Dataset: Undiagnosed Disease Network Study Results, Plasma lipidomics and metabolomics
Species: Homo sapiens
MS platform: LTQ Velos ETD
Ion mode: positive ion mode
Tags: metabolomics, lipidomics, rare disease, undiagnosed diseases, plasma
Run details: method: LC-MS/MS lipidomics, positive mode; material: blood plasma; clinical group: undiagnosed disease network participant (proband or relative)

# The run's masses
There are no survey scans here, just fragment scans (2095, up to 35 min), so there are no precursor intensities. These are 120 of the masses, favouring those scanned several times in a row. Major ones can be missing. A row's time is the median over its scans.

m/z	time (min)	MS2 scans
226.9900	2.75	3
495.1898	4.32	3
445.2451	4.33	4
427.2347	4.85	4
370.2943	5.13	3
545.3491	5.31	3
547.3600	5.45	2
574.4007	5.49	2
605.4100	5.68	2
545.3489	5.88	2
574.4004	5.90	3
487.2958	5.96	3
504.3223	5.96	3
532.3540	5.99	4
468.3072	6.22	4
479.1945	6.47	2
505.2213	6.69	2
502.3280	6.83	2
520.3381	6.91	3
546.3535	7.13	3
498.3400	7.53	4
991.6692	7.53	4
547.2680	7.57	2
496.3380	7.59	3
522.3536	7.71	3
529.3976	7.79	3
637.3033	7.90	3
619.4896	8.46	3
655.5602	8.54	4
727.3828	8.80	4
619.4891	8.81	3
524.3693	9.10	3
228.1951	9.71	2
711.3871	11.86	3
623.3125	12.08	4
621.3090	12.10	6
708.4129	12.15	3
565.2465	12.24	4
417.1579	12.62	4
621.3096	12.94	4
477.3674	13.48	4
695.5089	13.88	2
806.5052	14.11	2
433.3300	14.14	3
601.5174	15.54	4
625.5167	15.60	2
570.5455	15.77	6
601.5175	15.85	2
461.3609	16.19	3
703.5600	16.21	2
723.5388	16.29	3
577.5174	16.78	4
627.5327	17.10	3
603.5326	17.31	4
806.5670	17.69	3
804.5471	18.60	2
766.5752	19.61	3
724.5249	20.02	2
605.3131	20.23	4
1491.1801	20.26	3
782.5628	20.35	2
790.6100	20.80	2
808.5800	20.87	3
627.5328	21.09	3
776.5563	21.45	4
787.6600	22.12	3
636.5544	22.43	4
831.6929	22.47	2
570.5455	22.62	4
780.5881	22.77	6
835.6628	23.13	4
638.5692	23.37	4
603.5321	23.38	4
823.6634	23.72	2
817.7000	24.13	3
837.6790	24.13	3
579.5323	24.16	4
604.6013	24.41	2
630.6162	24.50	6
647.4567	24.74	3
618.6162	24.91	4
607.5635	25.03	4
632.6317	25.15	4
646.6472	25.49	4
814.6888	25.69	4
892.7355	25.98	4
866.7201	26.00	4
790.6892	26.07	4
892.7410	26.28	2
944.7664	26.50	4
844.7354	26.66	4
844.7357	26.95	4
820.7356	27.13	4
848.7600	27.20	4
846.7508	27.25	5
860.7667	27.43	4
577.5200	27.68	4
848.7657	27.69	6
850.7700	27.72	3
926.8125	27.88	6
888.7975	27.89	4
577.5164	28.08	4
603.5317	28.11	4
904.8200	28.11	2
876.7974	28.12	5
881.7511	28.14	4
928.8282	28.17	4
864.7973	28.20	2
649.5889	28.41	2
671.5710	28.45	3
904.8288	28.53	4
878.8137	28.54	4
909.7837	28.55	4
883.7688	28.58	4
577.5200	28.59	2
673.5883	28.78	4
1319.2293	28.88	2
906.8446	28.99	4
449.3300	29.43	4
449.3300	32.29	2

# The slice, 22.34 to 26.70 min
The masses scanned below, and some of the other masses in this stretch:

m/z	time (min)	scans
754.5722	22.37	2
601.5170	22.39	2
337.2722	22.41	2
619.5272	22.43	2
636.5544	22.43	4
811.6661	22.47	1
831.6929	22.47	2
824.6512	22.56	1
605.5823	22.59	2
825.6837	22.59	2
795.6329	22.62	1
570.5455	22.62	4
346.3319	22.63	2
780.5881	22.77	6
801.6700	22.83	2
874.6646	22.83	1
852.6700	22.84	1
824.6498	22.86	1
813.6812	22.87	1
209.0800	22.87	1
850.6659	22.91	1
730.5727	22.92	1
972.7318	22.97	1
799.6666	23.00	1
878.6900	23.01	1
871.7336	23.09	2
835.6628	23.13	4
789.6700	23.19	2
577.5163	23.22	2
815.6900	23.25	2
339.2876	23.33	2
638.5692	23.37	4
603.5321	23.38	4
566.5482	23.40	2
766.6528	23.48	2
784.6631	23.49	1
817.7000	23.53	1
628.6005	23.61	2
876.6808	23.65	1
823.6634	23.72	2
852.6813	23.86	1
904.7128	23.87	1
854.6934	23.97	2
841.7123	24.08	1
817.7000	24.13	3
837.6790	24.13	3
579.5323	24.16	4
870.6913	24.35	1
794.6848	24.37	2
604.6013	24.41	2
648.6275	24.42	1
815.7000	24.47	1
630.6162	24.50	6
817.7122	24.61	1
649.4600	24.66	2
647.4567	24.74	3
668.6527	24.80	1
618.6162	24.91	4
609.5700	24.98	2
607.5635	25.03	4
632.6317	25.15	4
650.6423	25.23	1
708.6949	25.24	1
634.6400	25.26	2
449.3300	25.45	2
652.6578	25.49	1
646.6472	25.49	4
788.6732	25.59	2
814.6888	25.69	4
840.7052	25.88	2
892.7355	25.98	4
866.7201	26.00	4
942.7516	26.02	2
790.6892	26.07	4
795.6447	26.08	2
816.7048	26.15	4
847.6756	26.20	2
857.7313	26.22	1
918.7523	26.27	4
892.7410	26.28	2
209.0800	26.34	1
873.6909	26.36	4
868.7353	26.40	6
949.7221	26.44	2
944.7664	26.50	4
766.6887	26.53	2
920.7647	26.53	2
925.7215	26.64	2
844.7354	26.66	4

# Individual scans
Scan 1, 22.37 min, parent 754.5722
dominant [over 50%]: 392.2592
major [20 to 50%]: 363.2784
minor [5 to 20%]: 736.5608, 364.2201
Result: Best ion formula, uncertain: C43H81NO7P+.

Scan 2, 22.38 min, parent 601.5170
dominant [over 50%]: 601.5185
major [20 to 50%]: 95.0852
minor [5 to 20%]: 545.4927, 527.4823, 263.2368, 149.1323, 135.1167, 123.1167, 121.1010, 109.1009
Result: Best ion formula, uncertain: C39H69O4+. Confidence 0.85.
Assigned peaks: 601.5185 C39H69O4+ (precursor) | 545.4927 C36H65O3+ (C3H4O lost) | 527.4823 C36H63O2+ (C3H6O2 lost) | 263.2368 C18H31O+ | 149.1323 C11H17+ | 135.1167 C10H15+ | 123.1167 C9H15+ | 121.1010 C9H13+ | 109.1009 C8H13+ | 95.0852 C7H11+

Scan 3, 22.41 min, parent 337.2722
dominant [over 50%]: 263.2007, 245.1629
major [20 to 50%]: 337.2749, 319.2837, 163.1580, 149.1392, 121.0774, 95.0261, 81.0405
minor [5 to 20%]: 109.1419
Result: The ion is C21H37O3+. Some main peaks are unassigned, so the spectrum may be mixed.

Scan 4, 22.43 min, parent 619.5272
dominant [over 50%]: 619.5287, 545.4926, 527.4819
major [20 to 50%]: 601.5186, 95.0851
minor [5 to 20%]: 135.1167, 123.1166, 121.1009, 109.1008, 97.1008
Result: Likely formula C39H70O5 ([M+H]+, ion C39H71O5+). Confidence 0.85.
Assigned peaks: 619.5287 C39H71O5+ (precursor) | 601.5186 C39H69O4+ (H2O lost) | 545.4926 C36H65O3+ (C3H6O2 lost) | 527.4819 C36H63O2+ (C3H8O3 lost) | 135.1167 C10H15+ | 123.1166 C9H15+ | 121.1009 C9H13+ | 109.1008 C8H13+ | 97.1008 C7H13+ | 95.0851 C7H11+

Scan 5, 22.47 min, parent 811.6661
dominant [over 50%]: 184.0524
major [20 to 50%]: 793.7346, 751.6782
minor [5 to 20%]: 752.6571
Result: Likely formula C47H91N2O6P ([M+H]+, ion C47H92N2O6P+). A better scan would help confirm this. Confidence 0.80.

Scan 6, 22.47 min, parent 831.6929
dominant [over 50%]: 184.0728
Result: Likely formula C47H95N2O7P ([M+H]+, ion C47H96N2O7P+). Confidence 0.83.
Assigned peaks: 184.0728 C5H15NO4P+

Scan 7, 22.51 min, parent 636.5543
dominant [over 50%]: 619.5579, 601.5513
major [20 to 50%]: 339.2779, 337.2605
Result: Best ion formula, uncertain: C39H74NO5+. A better scan would help confirm this.

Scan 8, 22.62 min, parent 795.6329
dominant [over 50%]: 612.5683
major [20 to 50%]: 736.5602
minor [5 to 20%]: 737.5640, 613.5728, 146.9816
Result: Likely formula C44H89N2O6P ([M+Na]+, ion C44H89N2NaO6P+). Confidence 0.78.
Assigned peaks: 736.5602 C41H80NNaO6P+ (C3H9N lost) | 146.9816 C2H5NaO4P+

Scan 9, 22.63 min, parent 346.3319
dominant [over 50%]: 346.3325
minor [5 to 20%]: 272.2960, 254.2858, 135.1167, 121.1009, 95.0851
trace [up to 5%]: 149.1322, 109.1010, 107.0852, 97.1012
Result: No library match. No formula scored well. Low-mass fragments fit 135.1167 C10H15+, 121.1009 C9H13+, 109.1010 C8H13+, 107.0852 C8H11+, 97.1012 C7H13+, 95.0851 C7H11+.

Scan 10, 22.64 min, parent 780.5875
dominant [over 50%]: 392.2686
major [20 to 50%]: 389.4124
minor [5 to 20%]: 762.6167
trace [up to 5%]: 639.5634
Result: Best ion formula, uncertain: C45H83NO7P+. Confidence 0.72. Likely class: Glycerophospholipids.
Assigned peaks: 389.4124 C28H53+

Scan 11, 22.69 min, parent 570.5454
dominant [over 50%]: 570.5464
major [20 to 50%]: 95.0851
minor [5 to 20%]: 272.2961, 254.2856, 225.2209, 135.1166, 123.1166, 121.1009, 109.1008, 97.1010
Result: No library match. No formula scored well. Low-mass fragments fit 135.1166 C10H15+, 123.1166 C9H15+, 121.1009 C9H13+, 109.1008 C8H13+, 97.1010 C7H13+, 95.0851 C7H11+.

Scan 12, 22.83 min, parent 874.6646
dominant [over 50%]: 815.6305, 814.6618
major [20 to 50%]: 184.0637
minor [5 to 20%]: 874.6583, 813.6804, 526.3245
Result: Best ion formula, uncertain: C52H93NO7P+. A better scan would help confirm this.

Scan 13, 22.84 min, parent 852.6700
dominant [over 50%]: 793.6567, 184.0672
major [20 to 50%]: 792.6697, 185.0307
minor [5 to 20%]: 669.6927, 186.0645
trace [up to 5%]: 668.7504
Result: Best ion formula, uncertain: C50H93NO7P+. What was isolated is the M+2 isotope of that ion.

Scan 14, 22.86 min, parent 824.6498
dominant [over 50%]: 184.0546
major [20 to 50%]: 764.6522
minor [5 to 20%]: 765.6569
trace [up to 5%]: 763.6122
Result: Best ion formula, uncertain: C48H91NO7P+. A better scan would help confirm this. Some main peaks are unassigned, so the spectrum may be mixed.

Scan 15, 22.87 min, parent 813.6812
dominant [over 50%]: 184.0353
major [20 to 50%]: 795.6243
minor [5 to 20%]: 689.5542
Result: Best ion formula, uncertain: C47H94N2O6P+. A better scan would help confirm this.

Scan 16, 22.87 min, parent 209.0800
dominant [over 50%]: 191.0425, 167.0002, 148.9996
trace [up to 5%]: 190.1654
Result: The ion is C11H13O4+. A better scan would help confirm this. Some main peaks are unassigned, so the spectrum may be mixed.

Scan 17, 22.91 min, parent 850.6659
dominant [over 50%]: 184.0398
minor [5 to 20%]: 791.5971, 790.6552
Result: Likely formula C50H92NO7P ([M+H]+, ion C50H93NO7P+). A better scan would help confirm this. Confidence 0.77.
Assigned peaks: 184.0398 C11H6NO2+

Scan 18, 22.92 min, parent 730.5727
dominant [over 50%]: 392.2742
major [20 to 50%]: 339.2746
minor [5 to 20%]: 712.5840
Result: The ion is C41H81NO7P+. A better scan would help confirm this.

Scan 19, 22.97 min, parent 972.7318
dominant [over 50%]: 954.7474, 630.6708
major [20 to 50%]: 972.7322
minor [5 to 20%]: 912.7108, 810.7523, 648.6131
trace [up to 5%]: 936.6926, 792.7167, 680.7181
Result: The ion is C54H102NO13+. A better scan would help confirm this.

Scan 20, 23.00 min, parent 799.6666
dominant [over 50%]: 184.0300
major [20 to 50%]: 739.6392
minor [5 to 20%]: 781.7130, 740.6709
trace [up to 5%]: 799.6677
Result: Likely formula C46H91N2O6P ([M+H]+, ion C46H92N2O6P+). A better scan would help confirm this. Confidence 0.77.

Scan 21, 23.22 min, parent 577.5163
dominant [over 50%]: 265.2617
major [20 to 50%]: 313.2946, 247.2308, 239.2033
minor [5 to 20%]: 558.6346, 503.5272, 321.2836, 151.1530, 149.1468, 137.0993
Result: The ion is C37H69O4+. A better scan would help confirm this.

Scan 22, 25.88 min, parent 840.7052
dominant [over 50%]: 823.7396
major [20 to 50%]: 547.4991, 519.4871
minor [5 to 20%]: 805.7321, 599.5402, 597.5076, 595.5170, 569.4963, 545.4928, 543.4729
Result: The ion is C53H94NO6+. A better scan would help confirm this.

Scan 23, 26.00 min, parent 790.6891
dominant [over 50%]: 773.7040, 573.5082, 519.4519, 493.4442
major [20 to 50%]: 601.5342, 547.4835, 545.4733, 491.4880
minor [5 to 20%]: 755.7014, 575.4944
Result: The ion is C49H92NO6+. A better scan would help confirm this.

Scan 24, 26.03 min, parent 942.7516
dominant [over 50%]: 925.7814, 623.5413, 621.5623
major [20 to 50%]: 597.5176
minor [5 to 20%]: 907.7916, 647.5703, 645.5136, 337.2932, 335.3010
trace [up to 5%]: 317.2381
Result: Best ion formula, uncertain: C61H100NO6+.

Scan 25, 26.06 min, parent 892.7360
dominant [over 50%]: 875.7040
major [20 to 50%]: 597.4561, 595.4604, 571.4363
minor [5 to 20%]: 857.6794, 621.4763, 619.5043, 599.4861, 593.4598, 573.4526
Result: Best ion formula, uncertain: C57H98NO6+.

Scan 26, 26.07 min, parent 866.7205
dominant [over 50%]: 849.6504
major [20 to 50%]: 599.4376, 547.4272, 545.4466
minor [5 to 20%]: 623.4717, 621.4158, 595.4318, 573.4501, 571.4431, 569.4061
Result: The ion is C55H96NO6+.

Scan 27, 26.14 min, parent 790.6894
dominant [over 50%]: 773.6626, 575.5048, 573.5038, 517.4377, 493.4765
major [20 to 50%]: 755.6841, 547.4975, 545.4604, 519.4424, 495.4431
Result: Best ion formula, uncertain: C49H92NO6+.

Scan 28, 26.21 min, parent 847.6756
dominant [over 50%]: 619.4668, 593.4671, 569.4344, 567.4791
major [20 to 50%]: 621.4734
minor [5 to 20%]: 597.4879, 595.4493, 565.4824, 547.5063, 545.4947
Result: The ion is C53H92NaO6+. A better scan would help confirm this.

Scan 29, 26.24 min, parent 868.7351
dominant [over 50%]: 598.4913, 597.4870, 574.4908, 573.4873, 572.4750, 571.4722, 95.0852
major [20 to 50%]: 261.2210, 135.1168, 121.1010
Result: triacylglycerol; TG 52:6; C55H94O6; [M+NH4]+.
Assigned peaks: 597.4870 C39H65O4+ | 573.4873 C37H65O4+ | 571.4722 C37H63O4+ | 261.2210 C18H29O+ | 135.1168 C10H15+ | 121.1010 C9H13+ | 95.0852 C7H11+

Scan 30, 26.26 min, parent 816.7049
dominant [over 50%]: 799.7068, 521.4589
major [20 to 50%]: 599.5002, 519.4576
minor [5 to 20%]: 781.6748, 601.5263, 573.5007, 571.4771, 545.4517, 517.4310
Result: The ion is C51H94NO6+.

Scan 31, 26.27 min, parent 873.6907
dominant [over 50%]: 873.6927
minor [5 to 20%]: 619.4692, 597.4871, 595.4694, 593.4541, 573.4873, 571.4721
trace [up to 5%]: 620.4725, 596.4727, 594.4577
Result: Elutes with scan 29, and the two masses fit one molecule, C55H94O6, as [M+NH4]+ there and [M+Na]+ here. The ion is then C55H94NaO6+.
Assigned peaks: 873.6927 C55H94NaO6+ (precursor) | 597.4871 C39H65O4+ | 573.4873 C37H65O4+ | 571.4721 C37H63O4+

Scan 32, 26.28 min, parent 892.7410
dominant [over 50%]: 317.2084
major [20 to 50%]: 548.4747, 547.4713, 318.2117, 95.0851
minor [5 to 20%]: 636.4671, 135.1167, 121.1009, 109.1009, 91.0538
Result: The ion is C57H98NO6+.

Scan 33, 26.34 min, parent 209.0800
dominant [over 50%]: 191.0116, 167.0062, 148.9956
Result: Best ion formula, uncertain: C11H13O4+. A better scan would help confirm this. Some main peaks are unassigned, so the spectrum may be mixed.

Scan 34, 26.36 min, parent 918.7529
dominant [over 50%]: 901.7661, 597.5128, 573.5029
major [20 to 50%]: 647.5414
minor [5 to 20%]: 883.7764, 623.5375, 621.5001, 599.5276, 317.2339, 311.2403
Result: Best ion formula, uncertain: C59H100NO6+.

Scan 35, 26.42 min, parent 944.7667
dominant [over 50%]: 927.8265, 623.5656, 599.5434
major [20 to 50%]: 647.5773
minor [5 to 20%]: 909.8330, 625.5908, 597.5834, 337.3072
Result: Best ion formula, uncertain: C61H102NO6+.

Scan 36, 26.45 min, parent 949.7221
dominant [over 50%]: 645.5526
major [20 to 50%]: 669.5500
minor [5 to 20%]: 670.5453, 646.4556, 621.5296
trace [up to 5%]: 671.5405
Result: The ion is C61H98NaO6+. A better scan would help confirm this.

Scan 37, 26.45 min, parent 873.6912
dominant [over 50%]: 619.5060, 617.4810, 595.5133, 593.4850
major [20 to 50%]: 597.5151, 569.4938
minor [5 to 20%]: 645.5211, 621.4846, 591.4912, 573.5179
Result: This mass peaks at the same time as that of scan 29, and the two masses fit one molecule, C55H94O6, as [M+NH4]+ there and [M+Na]+ here. The ion is then C55H94NaO6+.

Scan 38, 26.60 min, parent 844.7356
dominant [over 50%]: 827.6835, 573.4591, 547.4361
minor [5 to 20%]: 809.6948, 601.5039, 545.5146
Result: The ion is C53H98NO6+. A better scan would help confirm this. Some main peaks are unassigned, so the spectrum may be mixed.

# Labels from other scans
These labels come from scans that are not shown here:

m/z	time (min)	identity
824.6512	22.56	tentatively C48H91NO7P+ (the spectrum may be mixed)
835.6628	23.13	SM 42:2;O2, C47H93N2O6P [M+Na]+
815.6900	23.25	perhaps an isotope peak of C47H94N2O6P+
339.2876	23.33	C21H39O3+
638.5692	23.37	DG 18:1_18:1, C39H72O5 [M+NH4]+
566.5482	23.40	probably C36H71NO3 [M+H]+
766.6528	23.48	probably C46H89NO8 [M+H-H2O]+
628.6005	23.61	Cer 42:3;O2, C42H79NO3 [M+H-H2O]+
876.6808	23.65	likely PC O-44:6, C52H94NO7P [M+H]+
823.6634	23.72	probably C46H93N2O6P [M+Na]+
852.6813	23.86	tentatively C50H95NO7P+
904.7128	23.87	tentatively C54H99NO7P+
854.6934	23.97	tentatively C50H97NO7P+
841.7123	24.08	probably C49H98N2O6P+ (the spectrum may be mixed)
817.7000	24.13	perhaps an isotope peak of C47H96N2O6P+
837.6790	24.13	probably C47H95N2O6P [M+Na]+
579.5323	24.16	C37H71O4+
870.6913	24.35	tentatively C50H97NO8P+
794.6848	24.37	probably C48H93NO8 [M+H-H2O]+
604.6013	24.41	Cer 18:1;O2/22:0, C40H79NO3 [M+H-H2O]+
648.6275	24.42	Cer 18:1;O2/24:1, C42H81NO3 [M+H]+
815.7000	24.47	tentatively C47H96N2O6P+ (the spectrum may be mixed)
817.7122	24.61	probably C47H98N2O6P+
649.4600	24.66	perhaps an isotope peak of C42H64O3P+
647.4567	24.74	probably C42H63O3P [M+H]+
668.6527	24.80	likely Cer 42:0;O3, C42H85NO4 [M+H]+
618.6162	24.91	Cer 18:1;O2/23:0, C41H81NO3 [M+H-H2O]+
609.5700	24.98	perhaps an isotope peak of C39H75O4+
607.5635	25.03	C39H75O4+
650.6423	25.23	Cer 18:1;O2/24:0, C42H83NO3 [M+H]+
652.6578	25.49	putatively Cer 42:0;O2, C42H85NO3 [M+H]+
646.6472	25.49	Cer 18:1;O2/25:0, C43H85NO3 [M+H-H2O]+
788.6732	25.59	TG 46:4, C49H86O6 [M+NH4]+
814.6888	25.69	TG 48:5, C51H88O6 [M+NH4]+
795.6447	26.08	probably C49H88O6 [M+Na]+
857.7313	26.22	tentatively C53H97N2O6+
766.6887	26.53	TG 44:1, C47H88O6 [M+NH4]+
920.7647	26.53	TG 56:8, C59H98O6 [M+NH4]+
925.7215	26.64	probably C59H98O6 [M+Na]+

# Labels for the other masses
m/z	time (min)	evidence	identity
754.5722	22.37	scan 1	tentatively C43H81NO7P+
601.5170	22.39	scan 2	tentatively C39H69O4+
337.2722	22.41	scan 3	probably C21H37O3+ (the spectrum may be mixed)
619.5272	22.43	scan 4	probably C39H70O5 [M+H]+
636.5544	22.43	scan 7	tentatively C39H74NO5+
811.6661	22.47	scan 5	probably C47H91N2O6P [M+H]+
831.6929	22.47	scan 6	probably C47H95N2O7P [M+H]+
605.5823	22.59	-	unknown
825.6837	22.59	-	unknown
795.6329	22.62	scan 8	probably C44H89N2O6P [M+Na]+
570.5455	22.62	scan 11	unknown
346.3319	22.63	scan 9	unknown
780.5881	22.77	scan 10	tentatively C45H83NO7P+
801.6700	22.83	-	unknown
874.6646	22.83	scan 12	tentatively C52H93NO7P+
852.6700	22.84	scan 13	perhaps an isotope peak of C50H93NO7P+
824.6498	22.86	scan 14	tentatively C48H91NO7P+ (the spectrum may be mixed)
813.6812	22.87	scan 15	tentatively C47H94N2O6P+
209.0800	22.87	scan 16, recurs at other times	probably C11H13O4+ (the spectrum may be mixed) (perhaps background, or a peak's tail)
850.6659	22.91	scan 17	probably C50H92NO7P [M+H]+
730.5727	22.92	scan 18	probably C41H81NO7P+
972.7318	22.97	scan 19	probably C54H102NO13+
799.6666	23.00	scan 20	probably C46H91N2O6P [M+H]+
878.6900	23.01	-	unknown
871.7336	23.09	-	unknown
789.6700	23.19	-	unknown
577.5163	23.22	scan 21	probably C37H69O4+
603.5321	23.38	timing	probably [M+H-H2O]+ of the molecule that gives 638.5692 (DG 18:1_18:1)
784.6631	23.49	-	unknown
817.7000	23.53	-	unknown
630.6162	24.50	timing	probably [M+H-H2O]+ of the molecule that gives 648.6275 (Cer 18:1;O2/24:1)
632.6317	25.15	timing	probably [M+H-H2O]+ of the molecule that gives 650.6423 (Cer 18:1;O2/24:0)
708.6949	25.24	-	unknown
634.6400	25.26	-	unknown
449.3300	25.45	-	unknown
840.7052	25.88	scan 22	probably C53H94NO6+
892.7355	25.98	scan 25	tentatively C57H98NO6+
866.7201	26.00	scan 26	probably C55H96NO6+
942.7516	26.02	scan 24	tentatively C61H100NO6+
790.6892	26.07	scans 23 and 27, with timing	probably [M+NH4]+ of the molecule that gives 795.6447 (C49H88O6)
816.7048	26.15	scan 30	probably C51H94NO6+
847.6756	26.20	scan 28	probably C53H92NaO6+
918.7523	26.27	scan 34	tentatively C59H100NO6+
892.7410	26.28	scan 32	probably C57H98NO6+
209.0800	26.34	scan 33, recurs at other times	tentatively C11H13O4+ (the spectrum may be mixed) (perhaps background, or a peak's tail)
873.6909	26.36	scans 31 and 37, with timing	probably [M+Na]+ of the molecule that gives 868.7353 (TG 52:6)
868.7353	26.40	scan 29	TG 52:6, C55H94O6 [M+NH4]+
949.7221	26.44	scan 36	probably C61H98NaO6+
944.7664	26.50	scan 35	tentatively C61H102NO6+
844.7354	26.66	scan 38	probably C53H98NO6+ (the spectrum may be mixed)

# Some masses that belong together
- At 23.37 min, 2 masses probably come from one molecule, DG 18:1_18:1 (C39H72O5): 638.5692 [M+NH4]+ and 603.5321 [M+H-H2O]+.
- At 24.42 min, 2 masses probably come from one molecule, Cer 18:1;O2/24:1 (C42H81NO3): 648.6275 [M+H]+ and 630.6162 [M+H-H2O]+.
- At 25.23 min, 2 masses probably come from one molecule, Cer 18:1;O2/24:0 (C42H83NO3): 650.6423 [M+H]+ and 632.6317 [M+H-H2O]+.
- At 26.08 min, 2 masses probably come from one molecule, C49H88O6: 795.6447 [M+Na]+ and 790.6892 [M+NH4]+.
- At 26.40 min, 2 masses probably come from one molecule, TG 52:6 (C55H94O6): 868.7353 [M+NH4]+ and 873.6909 [M+Na]+.